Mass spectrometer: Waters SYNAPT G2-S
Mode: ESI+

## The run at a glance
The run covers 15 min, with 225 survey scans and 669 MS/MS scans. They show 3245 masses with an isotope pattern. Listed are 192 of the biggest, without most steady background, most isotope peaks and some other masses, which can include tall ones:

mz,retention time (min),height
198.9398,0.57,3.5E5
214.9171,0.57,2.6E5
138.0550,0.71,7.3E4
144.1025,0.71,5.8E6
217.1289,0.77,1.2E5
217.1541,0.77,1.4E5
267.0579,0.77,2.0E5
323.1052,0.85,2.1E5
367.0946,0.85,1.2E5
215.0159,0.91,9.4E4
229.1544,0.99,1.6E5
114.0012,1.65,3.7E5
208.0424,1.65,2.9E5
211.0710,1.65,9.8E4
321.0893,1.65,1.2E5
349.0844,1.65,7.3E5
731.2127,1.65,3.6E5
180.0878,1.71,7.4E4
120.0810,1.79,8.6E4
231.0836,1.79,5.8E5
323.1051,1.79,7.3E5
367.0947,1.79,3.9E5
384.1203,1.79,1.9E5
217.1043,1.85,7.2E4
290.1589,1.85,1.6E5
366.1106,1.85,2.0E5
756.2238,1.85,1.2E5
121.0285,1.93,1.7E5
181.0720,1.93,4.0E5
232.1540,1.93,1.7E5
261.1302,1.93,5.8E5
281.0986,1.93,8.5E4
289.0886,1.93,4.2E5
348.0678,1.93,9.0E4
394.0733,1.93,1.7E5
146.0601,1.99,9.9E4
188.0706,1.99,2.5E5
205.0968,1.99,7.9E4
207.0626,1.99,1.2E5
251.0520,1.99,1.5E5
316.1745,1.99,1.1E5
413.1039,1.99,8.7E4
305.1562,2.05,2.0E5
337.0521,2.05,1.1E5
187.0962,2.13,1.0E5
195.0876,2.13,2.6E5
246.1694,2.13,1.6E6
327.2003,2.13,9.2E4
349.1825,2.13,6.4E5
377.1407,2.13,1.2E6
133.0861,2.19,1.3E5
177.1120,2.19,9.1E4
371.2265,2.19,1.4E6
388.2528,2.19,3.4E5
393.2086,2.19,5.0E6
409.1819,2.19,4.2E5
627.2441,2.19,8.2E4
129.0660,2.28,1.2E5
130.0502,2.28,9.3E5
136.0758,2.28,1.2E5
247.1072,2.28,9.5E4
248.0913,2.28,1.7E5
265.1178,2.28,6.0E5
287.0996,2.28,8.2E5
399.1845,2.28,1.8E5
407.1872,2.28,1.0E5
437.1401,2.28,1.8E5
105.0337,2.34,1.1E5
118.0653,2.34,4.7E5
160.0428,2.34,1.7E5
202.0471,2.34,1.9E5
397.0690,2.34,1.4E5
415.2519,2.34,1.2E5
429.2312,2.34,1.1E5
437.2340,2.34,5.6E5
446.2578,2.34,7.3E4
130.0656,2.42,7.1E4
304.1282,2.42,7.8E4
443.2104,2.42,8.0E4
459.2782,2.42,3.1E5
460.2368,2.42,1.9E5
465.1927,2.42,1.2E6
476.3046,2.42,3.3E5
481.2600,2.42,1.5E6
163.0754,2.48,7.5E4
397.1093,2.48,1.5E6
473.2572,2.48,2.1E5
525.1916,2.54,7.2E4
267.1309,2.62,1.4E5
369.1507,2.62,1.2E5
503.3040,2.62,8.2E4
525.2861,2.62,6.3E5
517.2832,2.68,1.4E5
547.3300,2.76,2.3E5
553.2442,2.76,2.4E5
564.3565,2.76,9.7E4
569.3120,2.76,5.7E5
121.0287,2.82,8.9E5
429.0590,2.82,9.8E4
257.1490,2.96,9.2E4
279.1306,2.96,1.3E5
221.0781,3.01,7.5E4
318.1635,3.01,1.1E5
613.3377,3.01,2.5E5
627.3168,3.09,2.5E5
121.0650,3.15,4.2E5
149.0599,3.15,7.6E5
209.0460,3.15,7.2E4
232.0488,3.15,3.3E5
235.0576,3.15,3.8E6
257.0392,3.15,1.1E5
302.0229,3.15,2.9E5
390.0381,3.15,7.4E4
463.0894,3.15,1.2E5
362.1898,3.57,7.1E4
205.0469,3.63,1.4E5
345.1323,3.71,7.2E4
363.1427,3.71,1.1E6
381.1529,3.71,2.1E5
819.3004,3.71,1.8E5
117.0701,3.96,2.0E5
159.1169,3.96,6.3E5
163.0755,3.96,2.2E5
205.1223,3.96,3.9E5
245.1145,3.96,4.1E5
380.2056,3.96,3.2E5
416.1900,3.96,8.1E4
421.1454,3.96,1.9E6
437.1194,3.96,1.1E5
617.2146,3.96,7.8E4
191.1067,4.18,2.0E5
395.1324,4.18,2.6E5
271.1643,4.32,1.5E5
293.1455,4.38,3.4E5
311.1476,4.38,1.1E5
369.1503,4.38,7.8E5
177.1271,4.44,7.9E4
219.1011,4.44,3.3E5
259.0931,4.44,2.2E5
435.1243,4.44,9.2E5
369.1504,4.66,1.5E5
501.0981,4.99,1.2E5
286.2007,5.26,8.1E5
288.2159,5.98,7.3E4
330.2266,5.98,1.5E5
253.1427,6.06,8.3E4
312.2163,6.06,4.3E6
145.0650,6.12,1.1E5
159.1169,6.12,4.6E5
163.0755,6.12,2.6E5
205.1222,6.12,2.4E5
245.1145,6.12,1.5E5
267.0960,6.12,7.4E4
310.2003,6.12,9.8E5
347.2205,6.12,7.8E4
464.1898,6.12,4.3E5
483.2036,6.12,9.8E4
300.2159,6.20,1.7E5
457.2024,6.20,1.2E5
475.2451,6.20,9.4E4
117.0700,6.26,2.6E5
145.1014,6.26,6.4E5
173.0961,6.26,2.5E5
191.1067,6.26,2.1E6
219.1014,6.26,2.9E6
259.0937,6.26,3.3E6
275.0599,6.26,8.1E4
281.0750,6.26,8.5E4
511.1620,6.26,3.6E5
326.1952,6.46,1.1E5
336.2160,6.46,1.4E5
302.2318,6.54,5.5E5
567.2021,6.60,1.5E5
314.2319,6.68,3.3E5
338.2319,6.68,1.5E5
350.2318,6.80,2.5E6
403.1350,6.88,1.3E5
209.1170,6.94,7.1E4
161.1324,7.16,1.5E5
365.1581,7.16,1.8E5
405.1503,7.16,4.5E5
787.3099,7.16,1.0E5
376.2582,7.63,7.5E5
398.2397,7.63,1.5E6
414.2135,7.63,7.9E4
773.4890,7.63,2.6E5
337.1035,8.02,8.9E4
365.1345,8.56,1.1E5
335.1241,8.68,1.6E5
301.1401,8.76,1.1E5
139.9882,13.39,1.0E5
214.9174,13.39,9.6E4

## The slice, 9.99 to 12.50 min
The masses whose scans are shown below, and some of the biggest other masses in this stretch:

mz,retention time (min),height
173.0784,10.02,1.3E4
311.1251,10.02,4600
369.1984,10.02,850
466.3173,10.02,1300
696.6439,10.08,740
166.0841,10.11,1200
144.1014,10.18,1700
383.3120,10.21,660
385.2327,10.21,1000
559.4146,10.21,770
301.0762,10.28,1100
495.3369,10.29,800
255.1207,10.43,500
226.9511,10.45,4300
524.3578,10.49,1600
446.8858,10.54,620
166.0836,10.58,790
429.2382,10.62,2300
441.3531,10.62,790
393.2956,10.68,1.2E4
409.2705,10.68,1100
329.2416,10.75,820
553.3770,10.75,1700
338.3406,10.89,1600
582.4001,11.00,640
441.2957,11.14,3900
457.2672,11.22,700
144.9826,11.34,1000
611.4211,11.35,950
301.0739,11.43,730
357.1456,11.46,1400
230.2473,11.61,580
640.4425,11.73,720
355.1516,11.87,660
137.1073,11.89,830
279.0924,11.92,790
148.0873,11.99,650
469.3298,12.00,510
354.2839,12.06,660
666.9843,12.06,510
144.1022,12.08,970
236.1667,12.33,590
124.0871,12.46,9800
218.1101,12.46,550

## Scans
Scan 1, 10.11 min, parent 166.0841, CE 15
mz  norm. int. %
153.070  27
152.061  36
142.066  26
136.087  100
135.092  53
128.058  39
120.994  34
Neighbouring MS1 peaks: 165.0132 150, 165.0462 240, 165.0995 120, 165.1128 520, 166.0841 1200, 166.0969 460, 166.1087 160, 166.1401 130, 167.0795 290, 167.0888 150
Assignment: Ion formula probably C7H13NNaO2+. Another ion of the same compound would help confirm this. Some main peaks are unassigned, so the spectrum may be mixed. The spectrum may be mixed.

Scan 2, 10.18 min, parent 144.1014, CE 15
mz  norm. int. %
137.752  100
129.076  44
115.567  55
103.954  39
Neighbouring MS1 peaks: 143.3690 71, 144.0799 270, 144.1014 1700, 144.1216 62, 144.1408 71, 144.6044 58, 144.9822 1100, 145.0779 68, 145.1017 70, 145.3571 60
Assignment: Ion formula probably C7H14NO2+. A better scan would help confirm this. Some main peaks are unassigned, so the spectrum may be mixed.

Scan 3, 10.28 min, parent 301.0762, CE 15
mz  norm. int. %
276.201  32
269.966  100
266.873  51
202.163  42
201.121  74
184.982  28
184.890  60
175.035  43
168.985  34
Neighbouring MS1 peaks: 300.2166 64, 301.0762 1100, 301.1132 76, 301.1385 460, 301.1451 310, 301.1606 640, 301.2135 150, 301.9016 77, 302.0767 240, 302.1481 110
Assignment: Ion formula C18H15NaOP+; adduct and structure open. Another ion of the same compound would help confirm this. Some main peaks are unassigned, so the spectrum may be mixed. The spectrum may be mixed.

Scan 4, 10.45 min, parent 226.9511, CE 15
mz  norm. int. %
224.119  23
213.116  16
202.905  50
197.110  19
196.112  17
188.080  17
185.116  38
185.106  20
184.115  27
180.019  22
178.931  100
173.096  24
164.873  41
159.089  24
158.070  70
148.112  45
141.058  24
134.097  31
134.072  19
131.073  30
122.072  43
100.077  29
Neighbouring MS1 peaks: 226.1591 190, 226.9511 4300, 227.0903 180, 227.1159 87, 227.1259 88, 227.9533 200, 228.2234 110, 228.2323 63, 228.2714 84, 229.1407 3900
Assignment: Not annotated.

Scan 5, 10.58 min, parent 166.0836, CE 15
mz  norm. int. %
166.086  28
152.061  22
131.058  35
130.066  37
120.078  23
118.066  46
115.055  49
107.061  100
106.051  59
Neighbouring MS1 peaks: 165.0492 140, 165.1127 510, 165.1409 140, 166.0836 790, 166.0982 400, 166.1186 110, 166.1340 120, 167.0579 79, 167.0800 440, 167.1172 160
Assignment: Ion formula C7H13NNaO2+; adduct and structure open. Another ion of the same compound would help confirm this. Some main peaks are unassigned, so the spectrum may be mixed. The spectrum may be mixed.

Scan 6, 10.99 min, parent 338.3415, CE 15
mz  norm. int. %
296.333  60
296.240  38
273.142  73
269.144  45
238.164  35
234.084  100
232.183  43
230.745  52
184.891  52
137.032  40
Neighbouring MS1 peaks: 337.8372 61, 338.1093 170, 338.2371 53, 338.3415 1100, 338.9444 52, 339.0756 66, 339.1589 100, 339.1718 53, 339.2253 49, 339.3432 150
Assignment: Ion formula probably C22H44NO+. A better scan would help confirm this. Some main peaks are unassigned, so the spectrum may be mixed.

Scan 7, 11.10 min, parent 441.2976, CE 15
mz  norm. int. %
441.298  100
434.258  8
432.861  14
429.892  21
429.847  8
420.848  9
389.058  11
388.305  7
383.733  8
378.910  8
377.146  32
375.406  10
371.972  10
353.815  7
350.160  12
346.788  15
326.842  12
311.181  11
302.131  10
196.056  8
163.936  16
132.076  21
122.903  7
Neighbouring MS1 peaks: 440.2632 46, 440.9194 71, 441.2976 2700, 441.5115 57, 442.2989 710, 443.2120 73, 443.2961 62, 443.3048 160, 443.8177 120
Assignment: Ion formula C26H42NaO4+; adduct and structure open. Another ion of the same compound would help confirm this. Some main peaks are unassigned, so the spectrum may be mixed.

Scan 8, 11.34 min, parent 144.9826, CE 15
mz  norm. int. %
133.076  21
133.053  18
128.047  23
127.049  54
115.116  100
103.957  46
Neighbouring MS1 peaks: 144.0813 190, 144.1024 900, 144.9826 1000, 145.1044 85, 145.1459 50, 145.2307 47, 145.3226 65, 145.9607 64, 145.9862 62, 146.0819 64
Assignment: Ion formula probably C5H2N2NaS+. A better scan would help confirm this. Some main peaks are unassigned, so the spectrum may be mixed. The spectrum may be mixed.

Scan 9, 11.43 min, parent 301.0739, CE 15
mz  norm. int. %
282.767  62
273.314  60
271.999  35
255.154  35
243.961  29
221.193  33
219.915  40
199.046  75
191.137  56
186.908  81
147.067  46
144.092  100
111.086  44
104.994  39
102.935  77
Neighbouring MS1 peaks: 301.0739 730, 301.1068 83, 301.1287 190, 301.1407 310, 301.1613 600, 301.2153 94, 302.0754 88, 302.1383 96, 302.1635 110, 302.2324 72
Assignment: Ion formula probably C18H15NaOP+. Another ion of the same compound would help confirm this. Some main peaks are unassigned, so the spectrum may be mixed. The spectrum may be mixed.

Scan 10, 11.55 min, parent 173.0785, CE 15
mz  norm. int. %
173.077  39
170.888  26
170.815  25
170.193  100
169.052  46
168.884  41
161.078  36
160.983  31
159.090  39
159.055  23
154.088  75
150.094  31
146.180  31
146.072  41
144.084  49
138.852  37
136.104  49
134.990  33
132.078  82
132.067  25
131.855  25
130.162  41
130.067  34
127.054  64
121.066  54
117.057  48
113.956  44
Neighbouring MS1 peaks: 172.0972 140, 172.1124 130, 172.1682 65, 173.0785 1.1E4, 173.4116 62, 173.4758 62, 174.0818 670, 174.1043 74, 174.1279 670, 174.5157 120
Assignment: No annotation.

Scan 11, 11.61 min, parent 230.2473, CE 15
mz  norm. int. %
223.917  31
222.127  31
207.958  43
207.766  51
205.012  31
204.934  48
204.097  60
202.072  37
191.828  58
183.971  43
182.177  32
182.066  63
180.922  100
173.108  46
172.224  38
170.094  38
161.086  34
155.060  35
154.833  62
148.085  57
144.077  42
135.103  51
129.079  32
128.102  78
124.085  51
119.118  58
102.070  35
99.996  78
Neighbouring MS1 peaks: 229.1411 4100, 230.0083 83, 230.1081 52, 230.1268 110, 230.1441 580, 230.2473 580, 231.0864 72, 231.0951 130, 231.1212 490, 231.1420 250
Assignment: Ion formula probably C14H32NO+. Some main peaks are unassigned, so the spectrum may be mixed. The spectrum may be mixed.

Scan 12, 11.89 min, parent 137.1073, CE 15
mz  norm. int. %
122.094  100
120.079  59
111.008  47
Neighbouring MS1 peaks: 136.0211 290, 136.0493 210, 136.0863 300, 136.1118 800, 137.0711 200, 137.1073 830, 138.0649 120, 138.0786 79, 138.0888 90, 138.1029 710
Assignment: Ion formula C8H13N2+; adduct and structure open. A better scan would help confirm this. The spectrum may be mixed.

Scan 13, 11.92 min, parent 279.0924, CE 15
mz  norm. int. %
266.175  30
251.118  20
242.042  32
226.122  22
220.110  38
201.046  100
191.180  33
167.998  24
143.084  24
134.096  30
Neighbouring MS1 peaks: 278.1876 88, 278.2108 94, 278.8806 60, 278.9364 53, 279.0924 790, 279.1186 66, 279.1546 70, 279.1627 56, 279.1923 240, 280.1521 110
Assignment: [M+H]+ of C18H15OP; best candidate, uncertain: Triphenylphosphine oxide, O=P(c1ccccc1)(c1ccccc1)c1ccccc1. Some main peaks are unassigned, so the spectrum may be mixed. The spectrum may be mixed.

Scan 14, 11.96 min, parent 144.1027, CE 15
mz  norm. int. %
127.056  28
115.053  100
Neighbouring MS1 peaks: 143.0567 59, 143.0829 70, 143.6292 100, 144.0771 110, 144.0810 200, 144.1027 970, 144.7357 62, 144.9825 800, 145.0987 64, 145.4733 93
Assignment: Ion formula probably C7H14NO2+. A better scan would help confirm this. Some main peaks are unassigned, so the spectrum may be mixed. The spectrum may be mixed.

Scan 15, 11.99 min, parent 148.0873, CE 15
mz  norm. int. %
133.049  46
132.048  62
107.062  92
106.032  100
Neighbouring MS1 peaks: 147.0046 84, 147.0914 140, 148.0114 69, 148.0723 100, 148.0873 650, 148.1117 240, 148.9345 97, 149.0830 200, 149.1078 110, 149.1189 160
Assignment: Ion formula C8H10N3+; adduct and structure open. A better scan would help confirm this. Some main peaks are unassigned, so the spectrum may be mixed. The spectrum may be mixed.

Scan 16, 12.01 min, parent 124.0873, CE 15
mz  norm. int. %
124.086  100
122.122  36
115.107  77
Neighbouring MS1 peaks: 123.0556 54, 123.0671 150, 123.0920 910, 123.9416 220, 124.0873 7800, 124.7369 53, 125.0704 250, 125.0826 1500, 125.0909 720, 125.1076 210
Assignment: Ion formula probably C6H10N3+. A better scan would help confirm this.

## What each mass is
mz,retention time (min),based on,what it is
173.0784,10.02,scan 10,unknown
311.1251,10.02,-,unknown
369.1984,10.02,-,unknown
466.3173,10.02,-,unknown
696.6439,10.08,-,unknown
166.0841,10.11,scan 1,tentatively C7H13NNaO2+ (the spectrum may be mixed)
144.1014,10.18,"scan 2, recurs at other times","tentatively C7H14NO2+ (the spectrum may be mixed) (perhaps background, or a peak's tail)"
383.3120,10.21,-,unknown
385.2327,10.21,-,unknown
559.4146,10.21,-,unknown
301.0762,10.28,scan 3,probably C18H15NaOP+ (the spectrum may be mixed)
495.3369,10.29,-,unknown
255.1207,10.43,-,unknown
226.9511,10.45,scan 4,unknown
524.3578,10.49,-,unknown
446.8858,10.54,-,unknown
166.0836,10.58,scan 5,probably C7H13NNaO2+ (the spectrum may be mixed)
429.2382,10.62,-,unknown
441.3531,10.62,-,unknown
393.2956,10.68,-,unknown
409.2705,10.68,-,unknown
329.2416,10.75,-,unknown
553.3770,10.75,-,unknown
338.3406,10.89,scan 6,tentatively C22H44NO+ (the spectrum may be mixed)
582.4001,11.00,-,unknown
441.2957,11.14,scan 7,probably C26H42NaO4+ (the spectrum may be mixed)
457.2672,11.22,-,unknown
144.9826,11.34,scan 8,tentatively C5H2N2NaS+ (the spectrum may be mixed)
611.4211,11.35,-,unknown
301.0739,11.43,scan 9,tentatively C18H15NaOP+ (the spectrum may be mixed)
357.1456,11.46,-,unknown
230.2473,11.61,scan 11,tentatively C14H32NO+ (the spectrum may be mixed)
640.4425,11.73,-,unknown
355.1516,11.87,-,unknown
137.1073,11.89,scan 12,probably C8H13N2+ (the spectrum may be mixed)
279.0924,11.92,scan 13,"tentatively Triphenylphosphine oxide, C18H15OP [M+H]+ (the spectrum may be mixed), usually a lab contaminant"
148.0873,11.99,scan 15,probably C8H10N3+ (the spectrum may be mixed)
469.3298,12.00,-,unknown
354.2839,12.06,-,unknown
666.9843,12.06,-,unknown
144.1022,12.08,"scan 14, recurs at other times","tentatively C7H14NO2+ (the spectrum may be mixed) (perhaps background, or a peak's tail)"
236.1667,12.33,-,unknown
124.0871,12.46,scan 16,tentatively C6H10N3+
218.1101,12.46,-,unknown